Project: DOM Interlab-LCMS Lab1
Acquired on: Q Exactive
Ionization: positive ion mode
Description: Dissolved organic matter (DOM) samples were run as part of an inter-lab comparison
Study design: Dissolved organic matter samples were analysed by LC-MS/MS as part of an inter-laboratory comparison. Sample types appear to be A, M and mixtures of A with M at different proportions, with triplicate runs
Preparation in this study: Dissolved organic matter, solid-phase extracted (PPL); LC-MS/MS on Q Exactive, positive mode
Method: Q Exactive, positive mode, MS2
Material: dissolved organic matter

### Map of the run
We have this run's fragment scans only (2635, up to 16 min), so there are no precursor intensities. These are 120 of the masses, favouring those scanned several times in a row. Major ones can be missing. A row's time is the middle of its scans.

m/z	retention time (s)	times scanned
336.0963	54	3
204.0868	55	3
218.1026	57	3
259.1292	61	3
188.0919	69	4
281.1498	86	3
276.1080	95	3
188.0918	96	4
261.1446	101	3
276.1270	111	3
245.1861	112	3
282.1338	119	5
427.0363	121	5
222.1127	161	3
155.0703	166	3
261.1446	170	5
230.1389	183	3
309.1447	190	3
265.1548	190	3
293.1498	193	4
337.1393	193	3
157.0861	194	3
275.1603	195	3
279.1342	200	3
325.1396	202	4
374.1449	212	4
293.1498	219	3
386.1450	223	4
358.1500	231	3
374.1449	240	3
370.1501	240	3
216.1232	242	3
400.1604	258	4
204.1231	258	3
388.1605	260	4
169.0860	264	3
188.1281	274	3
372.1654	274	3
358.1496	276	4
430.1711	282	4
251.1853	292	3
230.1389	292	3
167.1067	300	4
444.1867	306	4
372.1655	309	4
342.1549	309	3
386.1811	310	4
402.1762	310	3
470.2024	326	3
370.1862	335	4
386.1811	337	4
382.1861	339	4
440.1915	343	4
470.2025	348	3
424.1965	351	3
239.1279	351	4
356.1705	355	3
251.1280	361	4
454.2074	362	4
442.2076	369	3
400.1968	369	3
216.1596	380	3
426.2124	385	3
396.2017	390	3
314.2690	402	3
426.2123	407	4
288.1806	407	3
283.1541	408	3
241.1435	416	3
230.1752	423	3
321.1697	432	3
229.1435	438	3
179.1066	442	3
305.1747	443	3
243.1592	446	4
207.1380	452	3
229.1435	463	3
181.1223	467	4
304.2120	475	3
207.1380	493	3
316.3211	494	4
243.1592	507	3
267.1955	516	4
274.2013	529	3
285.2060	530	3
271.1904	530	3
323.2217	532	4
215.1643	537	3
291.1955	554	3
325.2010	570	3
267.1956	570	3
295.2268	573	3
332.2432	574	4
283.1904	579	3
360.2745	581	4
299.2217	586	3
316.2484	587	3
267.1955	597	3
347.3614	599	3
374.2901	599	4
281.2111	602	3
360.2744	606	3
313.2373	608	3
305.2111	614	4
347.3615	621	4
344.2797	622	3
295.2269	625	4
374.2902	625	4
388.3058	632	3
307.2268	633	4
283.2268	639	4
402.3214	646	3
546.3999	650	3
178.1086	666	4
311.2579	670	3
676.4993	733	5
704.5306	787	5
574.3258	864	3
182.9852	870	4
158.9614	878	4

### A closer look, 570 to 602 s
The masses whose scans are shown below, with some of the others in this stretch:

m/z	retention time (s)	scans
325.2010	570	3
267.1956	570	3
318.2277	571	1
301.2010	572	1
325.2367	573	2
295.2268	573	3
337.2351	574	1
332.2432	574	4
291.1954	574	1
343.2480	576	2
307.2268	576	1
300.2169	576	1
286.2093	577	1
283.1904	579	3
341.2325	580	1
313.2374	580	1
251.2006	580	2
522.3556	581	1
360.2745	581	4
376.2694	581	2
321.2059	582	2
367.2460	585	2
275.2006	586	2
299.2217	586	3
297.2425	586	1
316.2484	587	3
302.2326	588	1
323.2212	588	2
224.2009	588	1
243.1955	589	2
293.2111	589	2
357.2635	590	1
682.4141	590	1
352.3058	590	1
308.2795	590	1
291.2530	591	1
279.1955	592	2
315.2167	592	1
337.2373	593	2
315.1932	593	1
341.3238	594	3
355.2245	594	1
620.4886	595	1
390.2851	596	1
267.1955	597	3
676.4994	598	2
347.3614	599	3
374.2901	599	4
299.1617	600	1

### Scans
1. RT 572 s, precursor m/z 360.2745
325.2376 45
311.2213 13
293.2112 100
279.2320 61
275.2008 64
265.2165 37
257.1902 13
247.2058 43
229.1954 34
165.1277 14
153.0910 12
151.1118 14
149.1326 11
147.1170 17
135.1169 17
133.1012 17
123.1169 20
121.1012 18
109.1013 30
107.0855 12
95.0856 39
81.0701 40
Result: The ion is C19H38NO5+. Estimated probability 1.00.
Peak assignments: 81.0701 = C6H9+ | 95.0856 = C7H11+ | 107.0855 = C8H11+ | 109.1013 = C8H13+ | 123.1169 = C9H15+ | 133.1012 = C10H13+ | 135.1169 = C10H15+ | 147.1170 = C11H15+ | 149.1326 = C11H17+ | 151.1118 = C10H15O+ | 153.0910 = C9H13O2+ | 165.1277 = C11H17O+ | 229.1954 = C17H25+ | 247.2058 = C17H27O+ | 257.1902 = C18H25O+ | 265.2165 = C17H29O2+ | 275.2008 = C18H27O2+ | 279.2320 = C18H31O2+ | 293.2112 = C18H29O3+ | 311.2213 = C18H31O4+ | 325.2376 = C19H33O4+ (H2O + NH3 lost)

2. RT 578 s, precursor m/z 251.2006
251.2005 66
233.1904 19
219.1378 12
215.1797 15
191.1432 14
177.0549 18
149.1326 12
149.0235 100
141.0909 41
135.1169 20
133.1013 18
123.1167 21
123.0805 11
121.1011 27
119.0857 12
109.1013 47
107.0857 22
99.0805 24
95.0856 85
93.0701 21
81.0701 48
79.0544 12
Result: The ion is C16H27O2+. Estimated probability 1.00.
Peak assignments: 79.0544 = C6H7+ | 81.0701 = C6H9+ | 93.0701 = C7H9+ | 95.0856 = C7H11+ | 99.0805 = C6H11O+ | 107.0857 = C8H11+ | 109.1013 = C8H13+ | 119.0857 = C9H11+ | 123.0805 = C8H11O+ | 123.1167 = C9H15+ | 133.1013 = C10H13+ | 135.1169 = C10H15+ | 141.0909 = C8H13O2+ | 149.1326 = C11H17+ | 191.1432 = C13H19O+ (C3H8O lost) | 215.1797 = C16H23+ (2 H2O lost) | 233.1904 = C16H25O+ (H2O lost) | 251.2005 = precursor

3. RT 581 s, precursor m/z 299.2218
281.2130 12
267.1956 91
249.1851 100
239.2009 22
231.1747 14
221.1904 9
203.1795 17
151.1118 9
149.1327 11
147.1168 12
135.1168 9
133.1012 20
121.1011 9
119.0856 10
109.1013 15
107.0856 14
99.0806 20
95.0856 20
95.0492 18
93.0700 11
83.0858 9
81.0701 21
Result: Ion C17H31O4+, likely [M+H]+ of C17H30O4; structure open. Estimated probability 0.97.
Peak assignments: 81.0701 = C6H9+ | 83.0858 = C6H11+ | 93.0700 = C7H9+ | 95.0492 = C6H7O+ | 95.0856 = C7H11+ | 99.0806 = C6H11O+ | 107.0856 = C8H11+ | 109.1013 = C8H13+ | 119.0856 = C9H11+ | 133.1012 = C10H13+ | 135.1168 = C10H15+ | 147.1168 = C11H15+ | 149.1327 = C11H17+ | 151.1118 = C10H15O+ | 203.1795 = C15H23+ | 221.1904 = C15H25O+ (C2H6O3 lost) | 231.1747 = C16H23O+ | 239.2009 = C15H27O2+ (C2H4O2 lost) | 249.1851 = C16H25O2+ | 267.1956 = C16H27O3+ (CH4O lost)

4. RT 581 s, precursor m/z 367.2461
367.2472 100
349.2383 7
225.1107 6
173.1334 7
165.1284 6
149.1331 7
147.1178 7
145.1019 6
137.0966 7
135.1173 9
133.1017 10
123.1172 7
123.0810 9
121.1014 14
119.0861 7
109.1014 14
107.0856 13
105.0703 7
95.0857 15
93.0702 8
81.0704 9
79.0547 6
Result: Best ion formula, uncertain: C21H35O5+. Estimated probability 0.76.
Peak assignments: 79.0547 = C6H7+ | 81.0704 = C6H9+ | 93.0702 = C7H9+ | 95.0857 = C7H11+ | 105.0703 = C8H9+ | 107.0856 = C8H11+ | 109.1014 = C8H13+ | 119.0861 = C9H11+ | 123.0810 = C8H11O+ | 123.1172 = C9H15+ | 133.1017 = C10H13+ | 135.1173 = C10H15+ | 137.0966 = C9H13O+ | 145.1019 = C11H13+ | 147.1178 = C11H15+ | 149.1331 = C11H17+ | 165.1284 = C11H17O+ | 173.1334 = C13H17+ | 349.2383 = C21H33O4+ (H2O lost) | 367.2472 = precursor

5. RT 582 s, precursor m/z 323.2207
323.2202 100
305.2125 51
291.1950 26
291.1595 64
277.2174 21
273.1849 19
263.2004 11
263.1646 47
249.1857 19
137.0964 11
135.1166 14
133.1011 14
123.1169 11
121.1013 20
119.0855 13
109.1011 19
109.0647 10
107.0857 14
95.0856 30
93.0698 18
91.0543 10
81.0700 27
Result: Mass differences fit CH4O to 291.1950, C2H4O2 to 263.2004. By mass alone: 137.0964 C9H13O+, 135.1166 C10H15+, 133.1011 C10H13+, 123.1169 C9H15+, 119.0855 C9H11+, 109.1011 C8H13+, 109.0647 C7H9O+, 107.0857 C8H11+, 95.0856 C7H11+, 93.0698 C7H9+, 91.0543 C7H7+, 81.0700 C6H9+. Commonly read as 91.0543 (benzyl or tropylium), though other structures fit.

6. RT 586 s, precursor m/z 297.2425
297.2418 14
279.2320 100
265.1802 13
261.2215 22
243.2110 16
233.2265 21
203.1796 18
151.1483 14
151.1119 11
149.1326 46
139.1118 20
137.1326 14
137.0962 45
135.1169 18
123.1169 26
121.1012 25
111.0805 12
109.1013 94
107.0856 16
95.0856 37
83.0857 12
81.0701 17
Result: Ion C18H33O3+, likely [M+H]+ of C18H32O3; structure open. Estimated probability 0.76.
Peak assignments: 81.0701 = C6H9+ | 83.0857 = C6H11+ | 95.0856 = C7H11+ | 107.0856 = C8H11+ | 109.1013 = C8H13+ | 111.0805 = C7H11O+ | 123.1169 = C9H15+ | 135.1169 = C10H15+ | 137.0962 = C9H13O+ | 137.1326 = C10H17+ | 139.1118 = C9H15O+ | 149.1326 = C11H17+ | 151.1119 = C10H15O+ | 151.1483 = C11H19+ | 203.1796 = C15H23+ | 233.2265 = C17H29+ (CH2O2 + H2O lost) | 243.2110 = C18H27+ (3 H2O lost) | 261.2215 = C18H29O+ (2 H2O lost) | 279.2320 = C18H31O2+ (H2O lost) | 297.2418 = precursor

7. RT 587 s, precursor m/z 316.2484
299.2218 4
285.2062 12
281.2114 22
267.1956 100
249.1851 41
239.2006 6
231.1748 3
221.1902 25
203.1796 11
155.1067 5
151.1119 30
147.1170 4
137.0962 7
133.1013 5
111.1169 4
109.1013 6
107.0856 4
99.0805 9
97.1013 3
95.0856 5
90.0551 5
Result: Elutes with scan 3, and together they fit one molecule, C17H30O4, as [M+H]+ there and [M+NH4]+ here. So this ion is probably C17H34NO4+.
Peak assignments: 95.0856 = C7H11+ | 99.0805 = C6H11O+ | 107.0856 = C8H11+ | 109.1013 = C8H13+ | 133.1013 = C10H13+ | 137.0962 = C9H13O+ | 151.1119 = C10H15O+ | 155.1067 = C9H15O2+ | 203.1796 = C15H23+ | 221.1902 = C15H25O+ | 239.2006 = C15H27O2+ (C2H7NO2 lost) | 249.1851 = C16H25O2+ | 267.1956 = C16H27O3+ | 281.2114 = C17H29O3+ (H2O + NH3 lost) | 285.2062 = C16H29O4+ (CH5N lost) | 299.2218 = C17H31O4+ (NH3 lost)

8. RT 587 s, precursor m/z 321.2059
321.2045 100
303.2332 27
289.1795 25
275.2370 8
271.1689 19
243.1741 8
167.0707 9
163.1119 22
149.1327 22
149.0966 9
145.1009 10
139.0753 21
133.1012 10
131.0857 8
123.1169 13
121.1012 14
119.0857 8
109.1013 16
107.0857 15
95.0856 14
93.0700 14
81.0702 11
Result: The ion is C19H29O4+. Estimated probability 1.00.
Peak assignments: 81.0702 = C6H9+ | 93.0700 = C7H9+ | 95.0856 = C7H11+ | 107.0857 = C8H11+ | 109.1013 = C8H13+ | 119.0857 = C9H11+ | 123.1169 = C9H15+ | 131.0857 = C10H11+ | 133.1012 = C10H13+ | 139.0753 = C8H11O2+ | 145.1009 = C11H13+ | 149.0966 = C10H13O+ | 149.1327 = C11H17+ | 163.1119 = C11H15O+ | 167.0707 = C9H11O3+ | 243.1741 = C17H23O+ (C2H6O3 lost) | 271.1689 = C18H23O2+ | 289.1795 = C18H25O3+ (CH4O lost) | 321.2045 = precursor

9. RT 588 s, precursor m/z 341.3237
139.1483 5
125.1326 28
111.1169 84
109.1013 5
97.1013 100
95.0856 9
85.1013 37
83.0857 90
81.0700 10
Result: Ion C22H45S+, likely [M+H]+ of C22H44S; structure open. Estimated probability 0.84.
Peak assignments: 81.0700 = C6H9+ | 83.0857 = C6H11+ | 85.1013 = C6H13+ | 95.0856 = C7H11+ | 97.1013 = C7H13+ | 109.1013 = C8H13+ | 111.1169 = C8H15+ | 125.1326 = C9H17+ | 139.1483 = C10H19+

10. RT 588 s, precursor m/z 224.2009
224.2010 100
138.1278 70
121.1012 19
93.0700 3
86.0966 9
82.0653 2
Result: Ion C14H26NO+, likely [M+H]+ of C14H25NO; structure open. Estimated probability 0.86.
Peak assignments: 86.0966 = C5H12N+ | 138.1278 = C9H16N+ (C5H10O lost) | 224.2010 = precursor

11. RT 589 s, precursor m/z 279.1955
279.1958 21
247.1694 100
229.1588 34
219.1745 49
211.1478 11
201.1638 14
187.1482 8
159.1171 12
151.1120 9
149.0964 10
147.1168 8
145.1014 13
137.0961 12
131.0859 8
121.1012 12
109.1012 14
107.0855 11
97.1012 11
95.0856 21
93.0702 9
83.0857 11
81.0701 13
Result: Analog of Methyl jasmonate (CCC=CCC1C(=O)CCC1CC(=O)OC); mass difference +54.0470, +C4H6. (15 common, 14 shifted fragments) So [M+H]+ of C17H26O3. The formula is firmer than the structure.
Peak assignments: 81.0701 = C6H9+ | 83.0857 = C6H11+ | 93.0702 = C7H9+ | 95.0856 = C7H11+ | 107.0855 = C8H11+ | 109.1012 = C8H13+ | 131.0859 = C10H11+ | 137.0961 = C9H13O+ | 145.1014 = C11H13+ | 147.1168 = C11H15+ | 149.0964 = C10H13O+ | 151.1120 = C10H15O+ | 159.1171 = C12H15+ | 187.1482 = C14H19+ (C3H8O3 lost) | 201.1638 = C15H21+ (C2H6O3 lost) | 219.1745 = C15H23O+ (C2H4O2 lost) | 229.1588 = C16H21O+ | 247.1694 = C16H23O2+ (CH4O lost) | 279.1958 = precursor

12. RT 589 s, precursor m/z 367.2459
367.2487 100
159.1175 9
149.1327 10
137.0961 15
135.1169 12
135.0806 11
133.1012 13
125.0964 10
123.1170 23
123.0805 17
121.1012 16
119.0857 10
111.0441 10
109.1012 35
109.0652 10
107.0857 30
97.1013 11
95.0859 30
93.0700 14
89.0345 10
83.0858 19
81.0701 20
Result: By mass alone: 149.1327 C11H17+, 137.0961 C9H13O+, 135.1169 C10H15+, 135.0806 C9H11O+, 133.1012 C10H13+, 125.0964 C8H13O+, 123.1170 C9H15+, 123.0805 C8H11O+, 119.0857 C9H11+, 111.0441 C6H7O2+, 109.1012 C8H13+, 109.0652 C7H9O+, 107.0857 C8H11+, 97.1013 C7H13+, 95.0859 C7H11+, 93.0700 C7H9+, 83.0858 C6H11+, 81.0701 C6H9+.

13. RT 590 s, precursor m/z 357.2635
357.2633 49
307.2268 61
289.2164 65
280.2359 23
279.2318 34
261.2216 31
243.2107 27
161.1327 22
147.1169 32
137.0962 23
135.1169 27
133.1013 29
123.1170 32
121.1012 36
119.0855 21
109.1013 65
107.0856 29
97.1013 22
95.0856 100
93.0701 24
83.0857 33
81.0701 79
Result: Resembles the [M+H]+ spectrum of 8-hydroxy-8-(3-octyloxiran-2-yl)octanoic acid (CCCCCCCCC1OC1C(O)CCCCCCC(=O)O, m/z 315.2530); the precursor differs by +C2H2O. (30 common, 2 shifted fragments) That gives C20H36O5 ([M+H]+). The scaffold is a hypothesis.
Peak assignments: 81.0701 = C6H9+ | 83.0857 = C6H11+ | 93.0701 = C7H9+ | 95.0856 = C7H11+ | 97.1013 = C7H13+ | 107.0856 = C8H11+ | 109.1013 = C8H13+ | 119.0855 = C9H11+ | 123.1170 = C9H15+ | 135.1169 = C10H15+ | 137.0962 = C9H13O+ | 147.1169 = C11H15+ | 161.1327 = C12H17+ | 243.2107 = C18H27+ | 261.2216 = C18H29O+ | 279.2318 = C18H31O2+ (C2H6O3 lost) | 357.2633 = precursor

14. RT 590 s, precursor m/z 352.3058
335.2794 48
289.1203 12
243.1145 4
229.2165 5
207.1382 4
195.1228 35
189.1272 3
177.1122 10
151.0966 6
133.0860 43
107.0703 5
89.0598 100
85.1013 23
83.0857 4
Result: Ion C18H42NO5+, likely [M+NH4]+ of C18H38O5; structure open. Estimated probability 0.97. Class: Organooxygen compounds.
Structure candidates for C18H38O5 [M+NH4]+, most likely first: 0.37 2-[2-[2-(2-decoxyethoxy)ethoxy]ethoxy]ethanol, CCCCCCCCCCOCCOCCOCCOCCO | 0.05 2-[2-[2-[2-(8-methylnonoxy)ethoxy]ethoxy]ethoxy]ethanol, CC(C)CCCCCCCOCCOCCOCCOCCO | 0.58 not listed
Peak assignments: 83.0857 = C6H11+ | 85.1013 = C6H13+ | 107.0703 = C4H11O3+ | 151.0966 = C6H15O4+ | 195.1228 = C8H19O5+ | 335.2794 = C18H39O5+ (NH3 lost)

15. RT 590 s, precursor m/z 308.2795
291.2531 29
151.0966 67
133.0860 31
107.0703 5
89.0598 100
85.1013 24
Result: Tentatively 2-[2-(2-decoxyethoxy)ethoxy]ethanol, CCCCCCCCCCOCCOCCOCCO or a related isomer (C16H34O4, [M+NH4]+). Estimated probability 0.56.
Peak assignments: 85.1013 = C6H13+ | 107.0703 = C4H11O3+ | 151.0966 = C6H15O4+ | 291.2531 = C16H35O4+ (NH3 lost)

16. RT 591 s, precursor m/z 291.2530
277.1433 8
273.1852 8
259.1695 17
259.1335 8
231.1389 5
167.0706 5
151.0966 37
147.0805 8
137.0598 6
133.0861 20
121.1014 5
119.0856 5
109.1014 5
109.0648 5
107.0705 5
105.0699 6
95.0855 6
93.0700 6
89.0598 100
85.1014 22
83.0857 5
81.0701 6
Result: Appears at about the same time as scan 15, and together they fit one molecule, C16H34O4, as [M+NH4]+ there and [M+H]+ here. So this ion is probably C16H35O4+.
Peak assignments: 81.0701 = C6H9+ | 83.0857 = C6H11+ | 85.1014 = C6H13+ | 93.0700 = C7H9+ | 95.0855 = C7H11+ | 105.0699 = C8H9+ | 107.0705 = C4H11O3+ | 109.0648 = C7H9O+ | 109.1014 = C8H13+ | 119.0856 = C9H11+ | 151.0966 = C6H15O4+

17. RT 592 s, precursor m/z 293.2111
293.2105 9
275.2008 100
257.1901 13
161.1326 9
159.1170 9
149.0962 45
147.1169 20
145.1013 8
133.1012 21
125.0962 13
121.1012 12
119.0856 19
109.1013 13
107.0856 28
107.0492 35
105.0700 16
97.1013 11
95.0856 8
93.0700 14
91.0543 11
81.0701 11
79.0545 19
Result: The ion is C18H29O3+. Estimated probability 1.00.
Peak assignments: 79.0545 = C6H7+ | 81.0701 = C6H9+ | 91.0543 = C7H7+ | 93.0700 = C7H9+ | 95.0856 = C7H11+ | 97.1013 = C7H13+ | 105.0700 = C8H9+ | 107.0492 = C7H7O+ | 107.0856 = C8H11+ | 109.1013 = C8H13+ | 119.0856 = C9H11+ | 125.0962 = C8H13O+ | 133.1012 = C10H13+ | 145.1013 = C11H13+ | 147.1169 = C11H15+ | 149.0962 = C10H13O+ | 159.1170 = C12H15+ | 161.1326 = C12H17+ | 257.1901 = C18H25O+ (2 H2O lost) | 275.2008 = C18H27O2+ (H2O lost) | 293.2105 = precursor

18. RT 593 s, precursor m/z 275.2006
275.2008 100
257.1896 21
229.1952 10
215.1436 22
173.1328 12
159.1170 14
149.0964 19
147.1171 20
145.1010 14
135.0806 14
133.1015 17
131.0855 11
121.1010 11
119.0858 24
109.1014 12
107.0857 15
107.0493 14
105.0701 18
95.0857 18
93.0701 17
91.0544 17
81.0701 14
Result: The ion is C18H27O2+. Estimated probability 1.00. Class: Fatty Acyls.
Peak assignments: 81.0701 = C6H9+ | 91.0544 = C7H7+ | 93.0701 = C7H9+ | 95.0857 = C7H11+ | 105.0701 = C8H9+ | 107.0493 = C7H7O+ | 107.0857 = C8H11+ | 109.1014 = C8H13+ | 119.0858 = C9H11+ | 131.0855 = C10H11+ | 133.1015 = C10H13+ | 135.0806 = C9H11O+ | 145.1010 = C11H13+ | 147.1171 = C11H15+ | 149.0964 = C10H13O+ | 159.1170 = C12H15+ | 173.1328 = C13H17+ | 215.1436 = C15H19O+ (C3H8O lost) | 229.1952 = C17H25+ (CH2O2 lost) | 257.1896 = C18H25O+ (H2O lost) | 275.2008 = precursor

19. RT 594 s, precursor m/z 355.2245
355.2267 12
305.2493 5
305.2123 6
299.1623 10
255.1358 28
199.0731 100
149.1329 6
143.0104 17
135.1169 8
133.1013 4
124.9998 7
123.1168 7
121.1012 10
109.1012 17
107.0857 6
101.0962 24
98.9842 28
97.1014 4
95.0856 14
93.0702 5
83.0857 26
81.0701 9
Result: Ion C16H36O6P+, likely [M+H]+ of C16H35O6P; structure open. Estimated probability 0.96. Class: Organic phosphoric acids and derivatives.
Structure candidates for C16H35O6P [M+H]+, most likely first: 0.22 CCCCOCCOP(=O)(OCCCC)OCCOCCCC (in silico) | 0.78 not listed
Peak assignments: 81.0701 = C6H9+ | 83.0857 = C6H11+ | 93.0702 = C7H9+ | 95.0856 = C7H11+ | 97.1014 = C7H13+ | 98.9842 = H4O4P+ | 101.0962 = C6H13O+ | 107.0857 = C8H11+ | 109.1012 = C8H13+ | 123.1168 = C9H15+ | 124.9998 = C2H6O4P+ | 133.1013 = C10H13+ | 135.1169 = C10H15+ | 143.0104 = C2H8O5P+ | 149.1329 = C11H17+ | 199.0731 = C6H16O5P+ | 255.1358 = C10H24O5P+ | 299.1623 = C12H28O6P+ (C4H8 lost) | 355.2267 = precursor

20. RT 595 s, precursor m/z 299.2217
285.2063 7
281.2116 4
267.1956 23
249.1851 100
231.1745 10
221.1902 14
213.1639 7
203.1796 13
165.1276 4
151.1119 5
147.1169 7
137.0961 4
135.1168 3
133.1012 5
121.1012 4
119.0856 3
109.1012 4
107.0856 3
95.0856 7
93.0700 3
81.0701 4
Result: Tentatively the lipid FA 16:2;O2 methyl ester (C17H30O4, [M+H]+). Estimated probability 0.55.
Peak assignments: 81.0701 = C6H9+ | 95.0856 = C7H11+ | 109.1012 = C8H13+ | 133.1012 = C10H13+ | 137.0961 = C9H13O+ | 147.1169 = C11H15+ | 151.1119 = C10H15O+ | 165.1276 = C11H17O+ | 203.1796 = C15H23+ | 213.1639 = C16H21+ | 221.1902 = C15H25O+ (C2H6O3 lost) | 231.1745 = C16H23O+ | 249.1851 = C16H25O2+ | 267.1956 = C16H27O3+ (CH4O lost) | 285.2063 = C16H29O4+ (CH2 lost)

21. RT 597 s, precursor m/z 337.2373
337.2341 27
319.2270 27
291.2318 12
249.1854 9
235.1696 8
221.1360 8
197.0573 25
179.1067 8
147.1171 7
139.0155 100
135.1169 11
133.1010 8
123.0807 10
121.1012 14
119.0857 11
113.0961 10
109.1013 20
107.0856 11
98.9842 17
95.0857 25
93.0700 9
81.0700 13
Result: The ion is C20H33O4+. Estimated probability 1.00.
Peak assignments: 81.0700 = C6H9+ | 93.0700 = C7H9+ | 95.0857 = C7H11+ | 107.0856 = C8H11+ | 109.1013 = C8H13+ | 113.0961 = C7H13O+ | 119.0857 = C9H11+ | 123.0807 = C8H11O+ | 133.1010 = C10H13+ | 135.1169 = C10H15+ | 147.1171 = C11H15+ | 179.1067 = C11H15O2+ | 235.1696 = C15H23O2+ | 249.1854 = C16H25O2+ (C4H8O2 lost) | 291.2318 = C19H31O2+ (CH2O2 lost) | 319.2270 = C20H31O3+ (H2O lost) | 337.2341 = precursor

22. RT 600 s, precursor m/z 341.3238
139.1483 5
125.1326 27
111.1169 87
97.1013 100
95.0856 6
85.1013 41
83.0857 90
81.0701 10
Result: Ion C22H45S+, likely [M+H]+ of C22H44S; structure open. Estimated probability 0.84.
Peak assignments: 81.0701 = C6H9+ | 83.0857 = C6H11+ | 85.1013 = C6H13+ | 95.0856 = C7H11+ | 97.1013 = C7H13+ | 111.1169 = C8H15+ | 125.1326 = C9H17+ | 139.1483 = C10H19+

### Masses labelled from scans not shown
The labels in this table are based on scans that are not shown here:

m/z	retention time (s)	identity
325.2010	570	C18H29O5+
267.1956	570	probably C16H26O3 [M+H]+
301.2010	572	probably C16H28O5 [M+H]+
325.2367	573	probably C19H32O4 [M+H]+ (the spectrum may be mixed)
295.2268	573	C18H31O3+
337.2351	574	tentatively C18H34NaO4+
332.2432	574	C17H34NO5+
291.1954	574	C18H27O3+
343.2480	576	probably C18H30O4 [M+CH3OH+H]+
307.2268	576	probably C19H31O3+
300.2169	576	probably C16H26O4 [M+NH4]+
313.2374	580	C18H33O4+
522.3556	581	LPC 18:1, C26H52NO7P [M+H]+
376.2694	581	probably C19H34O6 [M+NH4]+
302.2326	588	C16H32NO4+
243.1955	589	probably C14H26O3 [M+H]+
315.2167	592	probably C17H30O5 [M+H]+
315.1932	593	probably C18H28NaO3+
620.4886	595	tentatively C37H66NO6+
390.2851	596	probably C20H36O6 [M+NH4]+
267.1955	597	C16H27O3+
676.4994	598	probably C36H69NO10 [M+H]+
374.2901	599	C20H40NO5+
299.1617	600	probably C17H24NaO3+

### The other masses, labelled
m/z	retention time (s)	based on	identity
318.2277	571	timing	probably [M+NH4]+ of the molecule that gives 301.2010 (C16H28O5)
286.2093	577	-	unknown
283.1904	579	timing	probably [M+H]+ of the molecule that gives 300.2169 (C16H26O4)
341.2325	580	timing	probably [M+H-H2O]+ of the molecule that gives 376.2694 (C19H34O6)
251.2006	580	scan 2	C16H27O2+
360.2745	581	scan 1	C19H38NO5+
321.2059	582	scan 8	C19H29O4+
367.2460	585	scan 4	tentatively C21H35O5+
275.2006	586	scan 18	C18H27O2+
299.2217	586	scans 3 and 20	tentatively FA 16:2;O2 methyl ester, C17H30O4 [M+H]+
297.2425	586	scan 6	probably C18H32O3 [M+H]+
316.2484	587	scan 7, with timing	probably [M+NH4]+ of the molecule that gives 299.2217 (tentatively FA 16:2;O2 methyl ester)
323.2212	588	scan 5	unknown
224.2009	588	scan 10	probably C14H25NO [M+H]+
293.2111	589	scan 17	C18H29O3+
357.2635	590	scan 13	probably C20H36O5 [M+H]+
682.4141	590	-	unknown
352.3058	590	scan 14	probably C18H38O5 [M+NH4]+
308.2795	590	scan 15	tentatively 2-[2-(2-decoxyethoxy)ethoxy]ethanol or an isomer, C16H34O4 [M+NH4]+, usually a lab contaminant
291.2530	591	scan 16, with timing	probably [M+H]+ of the molecule that gives 308.2795 (tentatively 2-[2-(2-decoxyethoxy)ethoxy]ethanol or an isomer), usually a lab contaminant
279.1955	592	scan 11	probably C17H26O3 [M+H]+
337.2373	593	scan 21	C20H33O4+
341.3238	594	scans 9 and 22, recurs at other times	probably C22H44S [M+H]+ (perhaps background, or a peak's tail)
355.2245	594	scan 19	probably C16H35O6P [M+H]+
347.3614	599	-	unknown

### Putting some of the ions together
- At 572 s, 2 masses probably come from one molecule, C16H28O5: 301.2010 [M+H]+ and 318.2277 [M+NH4]+.
- At 576 s, 2 masses probably come from one molecule, C16H26O4: 300.2169 [M+NH4]+ and 283.1904 [M+H]+.
- At 581 s, 2 masses probably come from one molecule, C19H34O6: 376.2694 [M+NH4]+ and 341.2325 [M+H-H2O]+.
- At 586 s, 2 masses probably come from one molecule, tentatively FA 16:2;O2 methyl ester (C17H30O4): 299.2217 [M+H]+ and 316.2484 [M+NH4]+.
- At 590 s, 2 masses probably come from one molecule, tentatively 2-[2-(2-decoxyethoxy)ethoxy]ethanol or an isomer (C16H34O4), usually a lab contaminant: 308.2795 [M+NH4]+ and 291.2530 [M+H]+.